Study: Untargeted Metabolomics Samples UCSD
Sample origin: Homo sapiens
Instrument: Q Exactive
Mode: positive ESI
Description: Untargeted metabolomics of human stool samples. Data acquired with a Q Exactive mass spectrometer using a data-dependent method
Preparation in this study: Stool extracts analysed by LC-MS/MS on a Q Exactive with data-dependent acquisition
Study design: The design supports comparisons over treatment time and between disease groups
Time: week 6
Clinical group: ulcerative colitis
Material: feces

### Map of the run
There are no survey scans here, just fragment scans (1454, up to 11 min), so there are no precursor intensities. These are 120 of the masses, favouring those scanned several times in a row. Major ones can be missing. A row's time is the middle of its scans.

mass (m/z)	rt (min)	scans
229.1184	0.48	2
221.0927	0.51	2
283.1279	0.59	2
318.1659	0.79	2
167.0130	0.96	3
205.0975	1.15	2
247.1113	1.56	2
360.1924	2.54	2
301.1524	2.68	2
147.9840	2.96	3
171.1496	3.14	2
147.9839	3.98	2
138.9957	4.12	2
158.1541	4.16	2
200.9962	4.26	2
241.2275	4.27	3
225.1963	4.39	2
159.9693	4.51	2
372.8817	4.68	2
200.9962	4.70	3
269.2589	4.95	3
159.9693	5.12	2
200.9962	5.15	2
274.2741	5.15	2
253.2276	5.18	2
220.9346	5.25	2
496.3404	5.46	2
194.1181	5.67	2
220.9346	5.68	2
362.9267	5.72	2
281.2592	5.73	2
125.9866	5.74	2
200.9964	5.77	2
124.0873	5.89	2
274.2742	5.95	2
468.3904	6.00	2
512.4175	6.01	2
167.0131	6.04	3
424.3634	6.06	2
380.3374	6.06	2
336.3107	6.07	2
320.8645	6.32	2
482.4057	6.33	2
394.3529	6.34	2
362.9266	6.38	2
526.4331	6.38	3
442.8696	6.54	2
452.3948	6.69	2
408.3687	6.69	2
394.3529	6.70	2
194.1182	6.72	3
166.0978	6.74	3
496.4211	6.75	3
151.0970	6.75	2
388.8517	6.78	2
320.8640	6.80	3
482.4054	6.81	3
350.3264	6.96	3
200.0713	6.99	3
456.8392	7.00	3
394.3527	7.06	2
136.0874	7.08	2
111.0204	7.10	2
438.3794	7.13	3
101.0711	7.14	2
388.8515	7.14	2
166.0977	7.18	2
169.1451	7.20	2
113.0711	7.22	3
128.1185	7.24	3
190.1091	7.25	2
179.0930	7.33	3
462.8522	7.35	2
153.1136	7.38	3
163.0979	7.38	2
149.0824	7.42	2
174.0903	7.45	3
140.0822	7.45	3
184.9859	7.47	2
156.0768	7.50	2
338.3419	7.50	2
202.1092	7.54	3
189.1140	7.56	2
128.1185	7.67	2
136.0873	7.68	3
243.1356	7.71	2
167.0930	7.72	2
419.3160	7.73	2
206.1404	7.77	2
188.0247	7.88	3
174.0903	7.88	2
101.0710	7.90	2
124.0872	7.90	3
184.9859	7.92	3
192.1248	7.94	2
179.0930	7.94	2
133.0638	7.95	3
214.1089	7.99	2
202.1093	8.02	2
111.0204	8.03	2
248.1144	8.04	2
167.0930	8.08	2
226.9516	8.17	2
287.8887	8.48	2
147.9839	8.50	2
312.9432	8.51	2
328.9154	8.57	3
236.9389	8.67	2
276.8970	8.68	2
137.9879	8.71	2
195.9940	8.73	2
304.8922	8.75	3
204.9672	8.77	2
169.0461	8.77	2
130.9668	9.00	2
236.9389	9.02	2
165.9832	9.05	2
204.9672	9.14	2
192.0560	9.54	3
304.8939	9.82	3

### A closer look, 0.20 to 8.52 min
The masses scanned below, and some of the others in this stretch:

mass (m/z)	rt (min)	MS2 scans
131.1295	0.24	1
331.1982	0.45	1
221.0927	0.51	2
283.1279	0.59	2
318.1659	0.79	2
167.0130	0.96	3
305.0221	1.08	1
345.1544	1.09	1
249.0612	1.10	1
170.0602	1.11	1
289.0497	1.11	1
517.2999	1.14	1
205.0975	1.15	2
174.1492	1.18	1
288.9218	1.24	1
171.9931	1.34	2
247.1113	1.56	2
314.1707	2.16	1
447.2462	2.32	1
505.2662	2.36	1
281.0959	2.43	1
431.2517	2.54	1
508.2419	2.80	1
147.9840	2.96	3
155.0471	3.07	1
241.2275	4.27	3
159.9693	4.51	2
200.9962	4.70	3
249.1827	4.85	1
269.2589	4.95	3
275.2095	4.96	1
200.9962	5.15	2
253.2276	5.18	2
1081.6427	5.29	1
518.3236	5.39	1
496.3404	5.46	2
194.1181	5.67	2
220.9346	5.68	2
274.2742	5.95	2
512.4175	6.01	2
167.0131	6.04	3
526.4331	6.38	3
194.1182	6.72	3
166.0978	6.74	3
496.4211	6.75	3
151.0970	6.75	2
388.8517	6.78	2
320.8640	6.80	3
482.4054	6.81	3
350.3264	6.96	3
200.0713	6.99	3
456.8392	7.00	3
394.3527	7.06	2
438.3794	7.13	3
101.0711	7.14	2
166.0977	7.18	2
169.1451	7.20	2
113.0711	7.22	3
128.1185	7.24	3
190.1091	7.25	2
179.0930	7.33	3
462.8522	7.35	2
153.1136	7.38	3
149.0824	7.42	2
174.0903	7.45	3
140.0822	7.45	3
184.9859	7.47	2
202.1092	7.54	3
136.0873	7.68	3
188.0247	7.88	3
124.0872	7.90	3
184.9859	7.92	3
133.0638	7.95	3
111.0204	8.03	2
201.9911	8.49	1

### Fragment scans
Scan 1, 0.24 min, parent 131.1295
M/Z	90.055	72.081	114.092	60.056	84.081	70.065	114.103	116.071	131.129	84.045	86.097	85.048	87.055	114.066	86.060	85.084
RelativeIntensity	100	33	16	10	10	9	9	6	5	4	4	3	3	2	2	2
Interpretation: Ion C5H15N4+, likely [M+H]+ of C5H14N4; structure open. Much of the strong signal is not assigned to this ion.

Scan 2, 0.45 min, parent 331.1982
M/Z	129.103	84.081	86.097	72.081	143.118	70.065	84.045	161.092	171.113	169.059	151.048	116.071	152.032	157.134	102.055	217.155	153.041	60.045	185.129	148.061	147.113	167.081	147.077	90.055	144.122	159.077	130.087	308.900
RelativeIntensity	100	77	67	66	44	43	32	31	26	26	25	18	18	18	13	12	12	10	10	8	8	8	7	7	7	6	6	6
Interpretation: Ion C14H27N4O5+, likely [M+H]+ of C14H26N4O5; structure open. A better scan would help confirm this.
Annotated peaks:
- m/z 60.045 C2H6NO+
- m/z 70.065 C4H8N+
- m/z 72.081 C4H10N+
- m/z 84.045 C4H6NO+
- m/z 84.081 C5H10N+
- m/z 86.097 C5H12N+
- m/z 90.055 C3H8NO2+
- m/z 102.055 C4H8NO2+
- m/z 116.071 C5H10NO2+
- m/z 129.103 C6H13N2O+
- m/z 130.087 C6H12NO2+
- m/z 143.118 C7H15N2O+
- m/z 147.077 C5H11N2O3+
- m/z 147.113 C6H15N2O2+
- m/z 148.061 C5H10NO4+
- m/z 152.032 C5H4N4O2+•
- m/z 153.041 C5H5N4O2+
- m/z 157.134 C8H17N2O+
- m/z 159.077 C6H11N2O3+
- m/z 161.092 C6H13N2O3+
- m/z 167.081 C8H11N2O2+
- m/z 171.113 C8H15N2O2+
- m/z 185.129 C9H17N2O2+
- m/z 217.155 C10H21N2O3+

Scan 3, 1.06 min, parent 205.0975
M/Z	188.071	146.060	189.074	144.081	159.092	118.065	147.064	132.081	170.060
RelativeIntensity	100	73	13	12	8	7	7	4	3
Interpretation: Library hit: Tryptophan; C11H12N2O2; [M+H]+; NC(Cc1c[nH]c2ccccc12)C(=O)O. Alternative with the same formula: O=C(O)CNCc1c[nH]c2ccccc12.
Annotated peaks:
- m/z 118.065 C8H8N+ loss of C3H5NO2
- m/z 132.081 C9H10N+ loss of C2H3NO2
- m/z 144.081 C10H10N+ loss of CH3NO2
- m/z 146.060 C9H8NO+ loss of C2H5NO
- m/z 159.092 C10H11N2+ loss of CH2O2
- m/z 170.060 C11H8NO+ loss of H2O + NH3
- m/z 188.071 C11H10NO2+ loss of NH3

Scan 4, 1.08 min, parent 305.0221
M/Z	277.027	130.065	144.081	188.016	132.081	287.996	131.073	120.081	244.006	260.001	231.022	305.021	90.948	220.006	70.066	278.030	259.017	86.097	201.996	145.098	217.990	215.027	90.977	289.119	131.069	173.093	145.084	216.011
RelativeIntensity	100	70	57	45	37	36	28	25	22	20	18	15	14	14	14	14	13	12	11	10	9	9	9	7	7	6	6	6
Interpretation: Reads as iron adduct ion (FeC12H13N2O4+).

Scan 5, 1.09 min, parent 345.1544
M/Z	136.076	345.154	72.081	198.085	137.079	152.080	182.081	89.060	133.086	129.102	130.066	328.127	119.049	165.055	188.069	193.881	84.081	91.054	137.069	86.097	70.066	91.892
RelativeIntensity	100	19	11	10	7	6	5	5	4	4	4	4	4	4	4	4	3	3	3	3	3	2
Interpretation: Ion C15H22N4NaO4+, likely [M+Na]+ of C15H22N4O4; structure open. Another ion of the same compound would help confirm this.
Annotated peaks:
- m/z 72.081 C4H10N+
- m/z 129.102 C6H13N2O+
- m/z 130.066 C9H8N+
- m/z 136.076 C8H10NO+
- m/z 152.080 C5H11N3NaO+
- m/z 182.081 C9H12NO3+
- m/z 198.085 C6H13N3NaO3+
- m/z 345.154 C15H22N4NaO4+ precursor

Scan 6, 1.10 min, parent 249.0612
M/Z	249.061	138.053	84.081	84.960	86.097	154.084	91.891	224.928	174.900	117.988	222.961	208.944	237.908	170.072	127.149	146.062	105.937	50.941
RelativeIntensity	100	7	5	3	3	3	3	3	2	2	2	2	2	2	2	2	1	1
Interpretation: Appears at about the same time as scan 3, and the two masses fit one molecule, C11H12N2O2, as [M+H]+ there and [M+2Na-H]+ here. From this scan alone: No confident formula. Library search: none.

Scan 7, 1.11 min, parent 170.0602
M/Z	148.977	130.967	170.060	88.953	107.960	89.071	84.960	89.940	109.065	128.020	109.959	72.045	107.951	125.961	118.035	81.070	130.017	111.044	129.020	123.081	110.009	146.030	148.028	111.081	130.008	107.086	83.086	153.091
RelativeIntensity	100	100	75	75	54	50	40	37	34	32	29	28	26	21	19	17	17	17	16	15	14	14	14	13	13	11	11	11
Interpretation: Tentative composition C11H8NO+. A better scan would help confirm this. Much of the strong signal is not assigned to this ion.

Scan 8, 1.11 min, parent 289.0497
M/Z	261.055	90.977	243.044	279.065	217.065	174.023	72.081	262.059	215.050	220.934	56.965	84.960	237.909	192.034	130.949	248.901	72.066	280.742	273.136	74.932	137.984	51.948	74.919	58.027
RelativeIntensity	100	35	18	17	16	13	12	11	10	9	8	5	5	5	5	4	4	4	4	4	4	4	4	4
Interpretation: Tentative composition C18H9O4+.
Annotated peaks:
- m/z 217.065 C16H9O+ loss of C2O3
- m/z 261.055 C17H9O3+ loss of CO

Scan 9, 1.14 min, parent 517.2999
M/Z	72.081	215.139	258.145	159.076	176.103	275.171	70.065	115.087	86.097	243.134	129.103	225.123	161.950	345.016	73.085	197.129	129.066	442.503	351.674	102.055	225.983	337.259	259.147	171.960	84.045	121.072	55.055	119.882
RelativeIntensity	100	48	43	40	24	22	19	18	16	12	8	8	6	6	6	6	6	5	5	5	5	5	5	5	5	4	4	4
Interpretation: By mass alone: 159.076 C6H11N2O3+, 129.103 C6H13N2O+, 129.066 C5H9N2O2+, 115.087 C5H11N2O+, 102.055 C4H8NO2+, 86.097 C5H12N+, 72.081 C4H10N+, 70.065 C4H8N+. No confident formula. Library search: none.

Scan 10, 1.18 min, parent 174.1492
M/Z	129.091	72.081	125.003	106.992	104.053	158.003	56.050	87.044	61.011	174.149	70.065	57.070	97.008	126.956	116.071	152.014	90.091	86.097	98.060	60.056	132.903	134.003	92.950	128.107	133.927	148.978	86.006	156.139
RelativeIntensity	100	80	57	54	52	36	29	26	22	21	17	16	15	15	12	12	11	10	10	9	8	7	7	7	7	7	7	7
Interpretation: Ion C9H20NO2+, likely [M+H]+ of C9H19NO2; structure open.
Annotated peaks:
- m/z 56.050 C3H6N+
- m/z 57.070 C4H9+
- m/z 70.065 C4H8N+
- m/z 72.081 C4H10N+
- m/z 86.097 C5H12N+ loss of C4H8O2
- m/z 87.044 C4H7O2+ loss of C5H13N
- m/z 90.091 C4H12NO+ loss of C5H8O
- m/z 116.071 C5H10NO2+ loss of C4H10
- m/z 128.107 C7H14NO+ loss of C2H6O
- m/z 129.091 C7H13O2+ loss of C2H7N
- m/z 156.139 C9H18NO+ loss of H2O
- m/z 174.149 C9H20NO2+ precursor
Ranked candidates for C9H19NO2 [M+H]+:
- 1-(dimethylamino)ethyl pentanoate, CCCCC(=O)OC(C)N(C)C (0.05)
- CC(C)CC(=O)OC(C)N(C)C (in silico) (0.05)
- something else (0.90)

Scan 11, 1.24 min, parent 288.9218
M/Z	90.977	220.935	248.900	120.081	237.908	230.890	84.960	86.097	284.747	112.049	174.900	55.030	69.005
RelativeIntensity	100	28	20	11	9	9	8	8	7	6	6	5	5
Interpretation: Likely inorganic or metal-containing ion.

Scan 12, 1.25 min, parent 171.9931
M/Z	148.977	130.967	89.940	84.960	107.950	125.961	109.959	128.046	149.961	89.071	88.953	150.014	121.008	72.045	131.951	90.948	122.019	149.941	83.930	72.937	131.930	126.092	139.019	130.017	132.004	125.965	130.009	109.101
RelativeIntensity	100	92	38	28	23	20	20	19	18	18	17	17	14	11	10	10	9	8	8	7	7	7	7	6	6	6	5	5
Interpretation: Likely inorganic or metal-containing ion.

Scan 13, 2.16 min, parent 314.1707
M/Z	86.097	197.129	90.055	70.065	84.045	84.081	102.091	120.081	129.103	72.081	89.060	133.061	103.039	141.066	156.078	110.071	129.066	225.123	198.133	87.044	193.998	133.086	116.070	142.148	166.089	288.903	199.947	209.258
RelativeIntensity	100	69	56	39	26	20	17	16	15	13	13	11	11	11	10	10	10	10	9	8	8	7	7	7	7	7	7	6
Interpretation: Tentative composition C14H24N3O5+.
Annotated peaks:
- m/z 70.065 C4H8N+
- m/z 72.081 C4H10N+
- m/z 84.045 C4H6NO+
- m/z 84.081 C5H10N+
- m/z 86.097 C5H12N+
- m/z 87.044 C4H7O2+
- m/z 89.060 C4H9O2+
- m/z 90.055 C3H8NO2+
- m/z 102.091 C5H12NO+
- m/z 103.039 C4H7O3+
- m/z 110.071 C5H8N3+
- m/z 116.070 C5H10NO2+
- m/z 120.081 C8H10N+
- m/z 129.066 C5H9N2O2+
- m/z 129.103 C6H13N2O+
- m/z 133.061 C4H9N2O3+
- m/z 133.086 C6H13O3+
- m/z 141.066 C6H9N2O2+
- m/z 156.078 C6H10N3O2+
- m/z 197.129 C10H17N2O2+
- m/z 225.123 C11H17N2O3+ loss of C3H7NO2

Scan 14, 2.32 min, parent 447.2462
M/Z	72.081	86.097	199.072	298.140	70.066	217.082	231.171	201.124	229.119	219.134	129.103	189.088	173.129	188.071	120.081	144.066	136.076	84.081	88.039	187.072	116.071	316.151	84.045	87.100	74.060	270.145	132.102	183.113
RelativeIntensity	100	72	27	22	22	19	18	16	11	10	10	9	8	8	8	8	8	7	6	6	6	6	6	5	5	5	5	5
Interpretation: Ion C19H35N4O8+, likely [M+H]+ of C19H34N4O8; structure open.
Annotated peaks:
- m/z 70.066 C4H8N+
- m/z 72.081 C4H10N+
- m/z 74.060 C3H8NO+
- m/z 84.045 C4H6NO+
- m/z 84.081 C5H10N+
- m/z 86.097 C5H12N+
- m/z 88.039 C3H6NO2+
- m/z 116.071 C5H10NO2+
- m/z 120.081 C8H10N+
- m/z 129.103 C6H13N2O+
- m/z 132.102 C6H14NO2+
- m/z 136.076 C8H10NO+
- m/z 144.066 C6H10NO3+
- m/z 173.129 C8H17N2O2+
- m/z 183.113 C9H15N2O2+
- m/z 187.072 C7H11N2O4+
- m/z 188.071 C11H10NO2+
- m/z 189.088 C7H13N2O4+
- m/z 199.072 C8H11N2O4+
- m/z 201.124 C9H17N2O3+
- m/z 217.082 C8H13N2O5+
- m/z 219.134 C9H19N2O4+
- m/z 229.119 C10H17N2O4+
- m/z 231.171 C11H23N2O3+
- m/z 270.145 C12H20N3O4+
- m/z 298.140 C13H20N3O5+
- m/z 316.151 C13H22N3O6+

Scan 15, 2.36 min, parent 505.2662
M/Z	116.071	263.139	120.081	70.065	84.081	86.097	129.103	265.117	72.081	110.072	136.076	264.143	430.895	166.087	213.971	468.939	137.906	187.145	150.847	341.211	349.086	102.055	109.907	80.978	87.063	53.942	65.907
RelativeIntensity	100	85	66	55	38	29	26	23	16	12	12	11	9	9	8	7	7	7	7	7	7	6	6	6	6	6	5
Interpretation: Tentative composition C25H37N4O7+. This spectrum alone may not be enough to confirm it.
Annotated peaks:
- m/z 70.065 C4H8N+
- m/z 72.081 C4H10N+
- m/z 84.081 C5H10N+
- m/z 86.097 C5H12N+
- m/z 102.055 C4H8NO2+
- m/z 110.072 C5H8N3+
- m/z 116.071 C5H10NO2+
- m/z 120.081 C8H10N+
- m/z 129.103 C6H13N2O+
- m/z 136.076 C8H10NO+
- m/z 166.087 C9H12NO2+
- m/z 187.145 C9H19N2O2+
- m/z 263.139 C14H19N2O3+
- m/z 341.211 C22H29O3+

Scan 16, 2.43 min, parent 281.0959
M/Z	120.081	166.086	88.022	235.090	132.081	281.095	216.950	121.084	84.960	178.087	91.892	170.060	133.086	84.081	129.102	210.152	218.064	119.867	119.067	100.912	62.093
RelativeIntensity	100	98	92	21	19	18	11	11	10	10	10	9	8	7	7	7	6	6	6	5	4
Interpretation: [M+H]+ of C13H16N2O3S; a weak lead is 3-phenyl-2-(1,3-thiazolidine-4-carbonylamino)propanoic acid, O=C(O)C(Cc1ccccc1)NC(=O)C1CSCN1 or something close to it.
Annotated peaks:
- m/z 84.081 C5H10N+
- m/z 88.022 C3H6NS+
- m/z 120.081 C8H10N+
- m/z 129.102 C6H13N2O+
- m/z 132.081 C9H10N+
- m/z 166.086 C9H12NO2+
- m/z 170.060 C11H8NO+
- m/z 178.087 C10H12NO2+
- m/z 218.064 C12H12NOS+ loss of CH5NO2
- m/z 235.090 C12H15N2OS+ loss of CH2O2
- m/z 281.095 C13H17N2O3S+ precursor

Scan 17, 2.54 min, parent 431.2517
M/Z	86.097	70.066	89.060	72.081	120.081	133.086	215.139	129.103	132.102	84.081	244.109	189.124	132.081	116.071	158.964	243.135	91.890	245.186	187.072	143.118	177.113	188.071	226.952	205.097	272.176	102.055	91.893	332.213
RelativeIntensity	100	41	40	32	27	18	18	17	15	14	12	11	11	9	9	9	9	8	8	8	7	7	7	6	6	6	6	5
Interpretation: By mass alone: 143.118 C7H15N2O+, 133.086 C6H13O3+, 132.102 C6H14NO2+, 132.081 C9H10N+, 129.103 C6H13N2O+, 120.081 C8H10N+, 116.071 C5H10NO2+, 102.055 C4H8NO2+, 89.060 C4H9O2+, 86.097 C5H12N+, 84.081 C5H10N+, 72.081 C4H10N+, 70.066 C4H8N+. Candidate ion formulas, none certain: C22H36N2NaO5+ 0.10. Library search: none.

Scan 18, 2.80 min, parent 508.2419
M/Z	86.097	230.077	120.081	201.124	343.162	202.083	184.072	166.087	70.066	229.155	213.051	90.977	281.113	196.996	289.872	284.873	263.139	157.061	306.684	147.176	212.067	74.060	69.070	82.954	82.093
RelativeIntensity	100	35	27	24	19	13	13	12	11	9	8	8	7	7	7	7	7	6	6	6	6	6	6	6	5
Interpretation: By mass alone: 166.087 C9H12NO2+, 157.061 C6H9N2O3+, 120.081 C8H10N+, 86.097 C5H12N+, 74.060 C3H8NO+, 70.066 C4H8N+, 69.070 C5H9+. No confident formula. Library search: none.

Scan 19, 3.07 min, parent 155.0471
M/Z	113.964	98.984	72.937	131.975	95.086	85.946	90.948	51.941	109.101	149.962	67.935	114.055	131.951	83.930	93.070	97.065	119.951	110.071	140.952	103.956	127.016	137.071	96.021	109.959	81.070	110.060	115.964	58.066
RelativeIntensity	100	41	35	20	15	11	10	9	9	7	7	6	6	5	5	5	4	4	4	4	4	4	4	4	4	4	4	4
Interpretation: Tentative composition C4H12O4P+. Much of the strong signal is not assigned to this ion.

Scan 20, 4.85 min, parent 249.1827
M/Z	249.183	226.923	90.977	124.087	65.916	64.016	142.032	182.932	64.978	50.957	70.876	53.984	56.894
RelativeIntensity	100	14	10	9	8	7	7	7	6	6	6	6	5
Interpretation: The ion is C14H26NaO2+. Another ion of the same compound would help confirm this.

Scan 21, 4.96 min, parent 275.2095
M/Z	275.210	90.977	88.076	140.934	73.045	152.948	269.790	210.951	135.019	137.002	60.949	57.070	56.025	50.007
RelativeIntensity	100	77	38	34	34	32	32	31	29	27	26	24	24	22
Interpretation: Tentative composition C15H28N2NaO+. Another ion of the same compound would help confirm this.

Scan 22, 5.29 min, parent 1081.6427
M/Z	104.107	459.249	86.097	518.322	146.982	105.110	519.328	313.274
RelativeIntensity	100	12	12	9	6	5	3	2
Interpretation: By mass alone: 104.107 C5H14NO+, 86.097 C5H12N+. No confident formula. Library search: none.

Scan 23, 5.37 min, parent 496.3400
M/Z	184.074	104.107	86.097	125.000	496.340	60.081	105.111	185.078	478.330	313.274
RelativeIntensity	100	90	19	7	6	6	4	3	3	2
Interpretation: lysophosphatidylcholine; LPC 16:0; C24H50NO7P; [M+H]+.
Annotated peaks:
- m/z 60.081 C3H10N+
- m/z 86.097 C5H12N+
- m/z 104.107 C5H14NO+
- m/z 125.000 C2H6O4P+
- m/z 184.074 C5H15NO4P+
- m/z 496.340 C24H51NO7P+ precursor

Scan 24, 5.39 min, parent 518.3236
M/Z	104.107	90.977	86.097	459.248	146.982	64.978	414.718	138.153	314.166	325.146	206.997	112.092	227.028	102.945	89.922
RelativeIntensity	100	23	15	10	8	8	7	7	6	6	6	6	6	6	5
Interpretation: Elutes with scan 23, and the two masses fit one molecule, C24H50NO7P, as [M+H]+ there and [M+Na]+ here. Tentatively the lipid LPC 16:0 (C24H50NO7P, [M+Na]+). A better scan would help confirm this.
Annotated peaks:
- m/z 86.097 C5H12N+
- m/z 104.107 C5H14NO+
- m/z 146.982 C2H5NaO4P+
- m/z 459.248 C21H41NaO7P+ loss of C3H9N

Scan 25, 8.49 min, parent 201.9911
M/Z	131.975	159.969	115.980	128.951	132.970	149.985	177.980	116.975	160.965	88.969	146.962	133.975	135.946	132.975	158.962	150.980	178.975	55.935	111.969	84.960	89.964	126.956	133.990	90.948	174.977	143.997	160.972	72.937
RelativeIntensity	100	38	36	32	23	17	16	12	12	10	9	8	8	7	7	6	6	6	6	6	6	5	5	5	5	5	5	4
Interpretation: Likely inorganic or metal-containing ion.

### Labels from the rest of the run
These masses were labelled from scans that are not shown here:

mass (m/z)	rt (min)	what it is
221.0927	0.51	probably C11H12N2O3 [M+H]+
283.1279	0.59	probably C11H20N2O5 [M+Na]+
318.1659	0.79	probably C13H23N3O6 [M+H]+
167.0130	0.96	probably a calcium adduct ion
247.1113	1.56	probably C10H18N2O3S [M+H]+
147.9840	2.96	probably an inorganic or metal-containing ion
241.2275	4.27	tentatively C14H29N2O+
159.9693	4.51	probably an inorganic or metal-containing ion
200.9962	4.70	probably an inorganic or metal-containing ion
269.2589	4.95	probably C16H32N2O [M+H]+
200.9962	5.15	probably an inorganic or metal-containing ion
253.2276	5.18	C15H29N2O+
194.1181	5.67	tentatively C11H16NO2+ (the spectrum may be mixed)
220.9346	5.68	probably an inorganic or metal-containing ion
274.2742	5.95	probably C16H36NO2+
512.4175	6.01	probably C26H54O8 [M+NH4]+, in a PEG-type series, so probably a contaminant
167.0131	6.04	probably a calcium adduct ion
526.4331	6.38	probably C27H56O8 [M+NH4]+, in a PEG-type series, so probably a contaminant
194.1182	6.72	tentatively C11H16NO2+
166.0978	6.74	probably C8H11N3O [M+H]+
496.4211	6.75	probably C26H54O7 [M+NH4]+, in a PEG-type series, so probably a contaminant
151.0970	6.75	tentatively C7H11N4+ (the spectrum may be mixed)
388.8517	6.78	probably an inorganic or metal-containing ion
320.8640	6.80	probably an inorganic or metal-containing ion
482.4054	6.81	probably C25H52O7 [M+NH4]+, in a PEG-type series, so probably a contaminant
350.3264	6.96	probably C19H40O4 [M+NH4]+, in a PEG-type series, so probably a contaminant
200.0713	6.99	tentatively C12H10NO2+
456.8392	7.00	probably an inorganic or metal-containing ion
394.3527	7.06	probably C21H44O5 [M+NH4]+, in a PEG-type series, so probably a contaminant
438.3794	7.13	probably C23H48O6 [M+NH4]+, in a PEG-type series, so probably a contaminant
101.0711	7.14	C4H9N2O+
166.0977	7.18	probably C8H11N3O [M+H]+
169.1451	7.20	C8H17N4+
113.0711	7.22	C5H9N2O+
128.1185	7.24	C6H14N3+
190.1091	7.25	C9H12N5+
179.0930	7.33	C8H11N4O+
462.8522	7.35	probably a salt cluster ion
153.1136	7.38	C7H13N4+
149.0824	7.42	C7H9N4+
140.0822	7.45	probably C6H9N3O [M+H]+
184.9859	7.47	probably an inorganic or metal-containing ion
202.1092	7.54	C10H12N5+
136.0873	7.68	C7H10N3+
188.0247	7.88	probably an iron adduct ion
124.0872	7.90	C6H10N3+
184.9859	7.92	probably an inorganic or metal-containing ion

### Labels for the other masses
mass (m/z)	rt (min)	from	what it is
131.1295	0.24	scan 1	probably C5H14N4 [M+H]+ (the spectrum may be mixed)
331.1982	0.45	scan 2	probably C14H26N4O5 [M+H]+
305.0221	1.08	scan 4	probably an iron adduct ion
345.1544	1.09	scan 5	probably C15H22N4O4 [M+Na]+
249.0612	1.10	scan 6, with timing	probably [M+2Na-H]+ of the molecule that gives 205.0975 (putatively Tryptophan or an isomer)
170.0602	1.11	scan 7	tentatively C11H8NO+ (the spectrum may be mixed)
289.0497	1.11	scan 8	tentatively C18H9O4+
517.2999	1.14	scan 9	unknown
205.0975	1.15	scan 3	putatively Tryptophan or an isomer, C11H12N2O2 [M+H]+
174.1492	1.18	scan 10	probably C9H19NO2 [M+H]+
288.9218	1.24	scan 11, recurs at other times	probably an inorganic or metal-containing ion (perhaps background, or a peak's tail)
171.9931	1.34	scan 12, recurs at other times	probably an inorganic or metal-containing ion (perhaps background, or a peak's tail)
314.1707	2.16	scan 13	tentatively C14H24N3O5+
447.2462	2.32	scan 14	probably C19H34N4O8 [M+H]+
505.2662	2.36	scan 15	tentatively C25H37N4O7+
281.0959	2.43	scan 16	tentatively 3-phenyl-2-(1,3-thiazolidine-4-carbonylamino)propanoic acid or an isomer, C13H16N2O3S [M+H]+
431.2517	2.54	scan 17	unknown
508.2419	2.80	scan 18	unknown
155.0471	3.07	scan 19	tentatively C4H12O4P+ (the spectrum may be mixed)
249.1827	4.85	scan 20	probably C14H26NaO2+
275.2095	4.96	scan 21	tentatively C15H28N2NaO+
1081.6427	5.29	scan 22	unknown
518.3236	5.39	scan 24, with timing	probably [M+Na]+ of the molecule that gives 496.3404 (LPC 16:0)
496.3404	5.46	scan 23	LPC 16:0, C24H50NO7P [M+H]+
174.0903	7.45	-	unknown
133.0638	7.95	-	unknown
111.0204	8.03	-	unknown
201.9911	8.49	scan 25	probably an inorganic or metal-containing ion

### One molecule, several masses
- At 1.15 min, 2 masses probably come from one molecule, putatively Tryptophan or an isomer (C11H12N2O2): 205.0975 [M+H]+ and 249.0612 [M+2Na-H]+.
- At 5.46 min, 2 masses probably come from one molecule, LPC 16:0 (C24H50NO7P): 496.3404 [M+H]+ and 518.3236 [M+Na]+.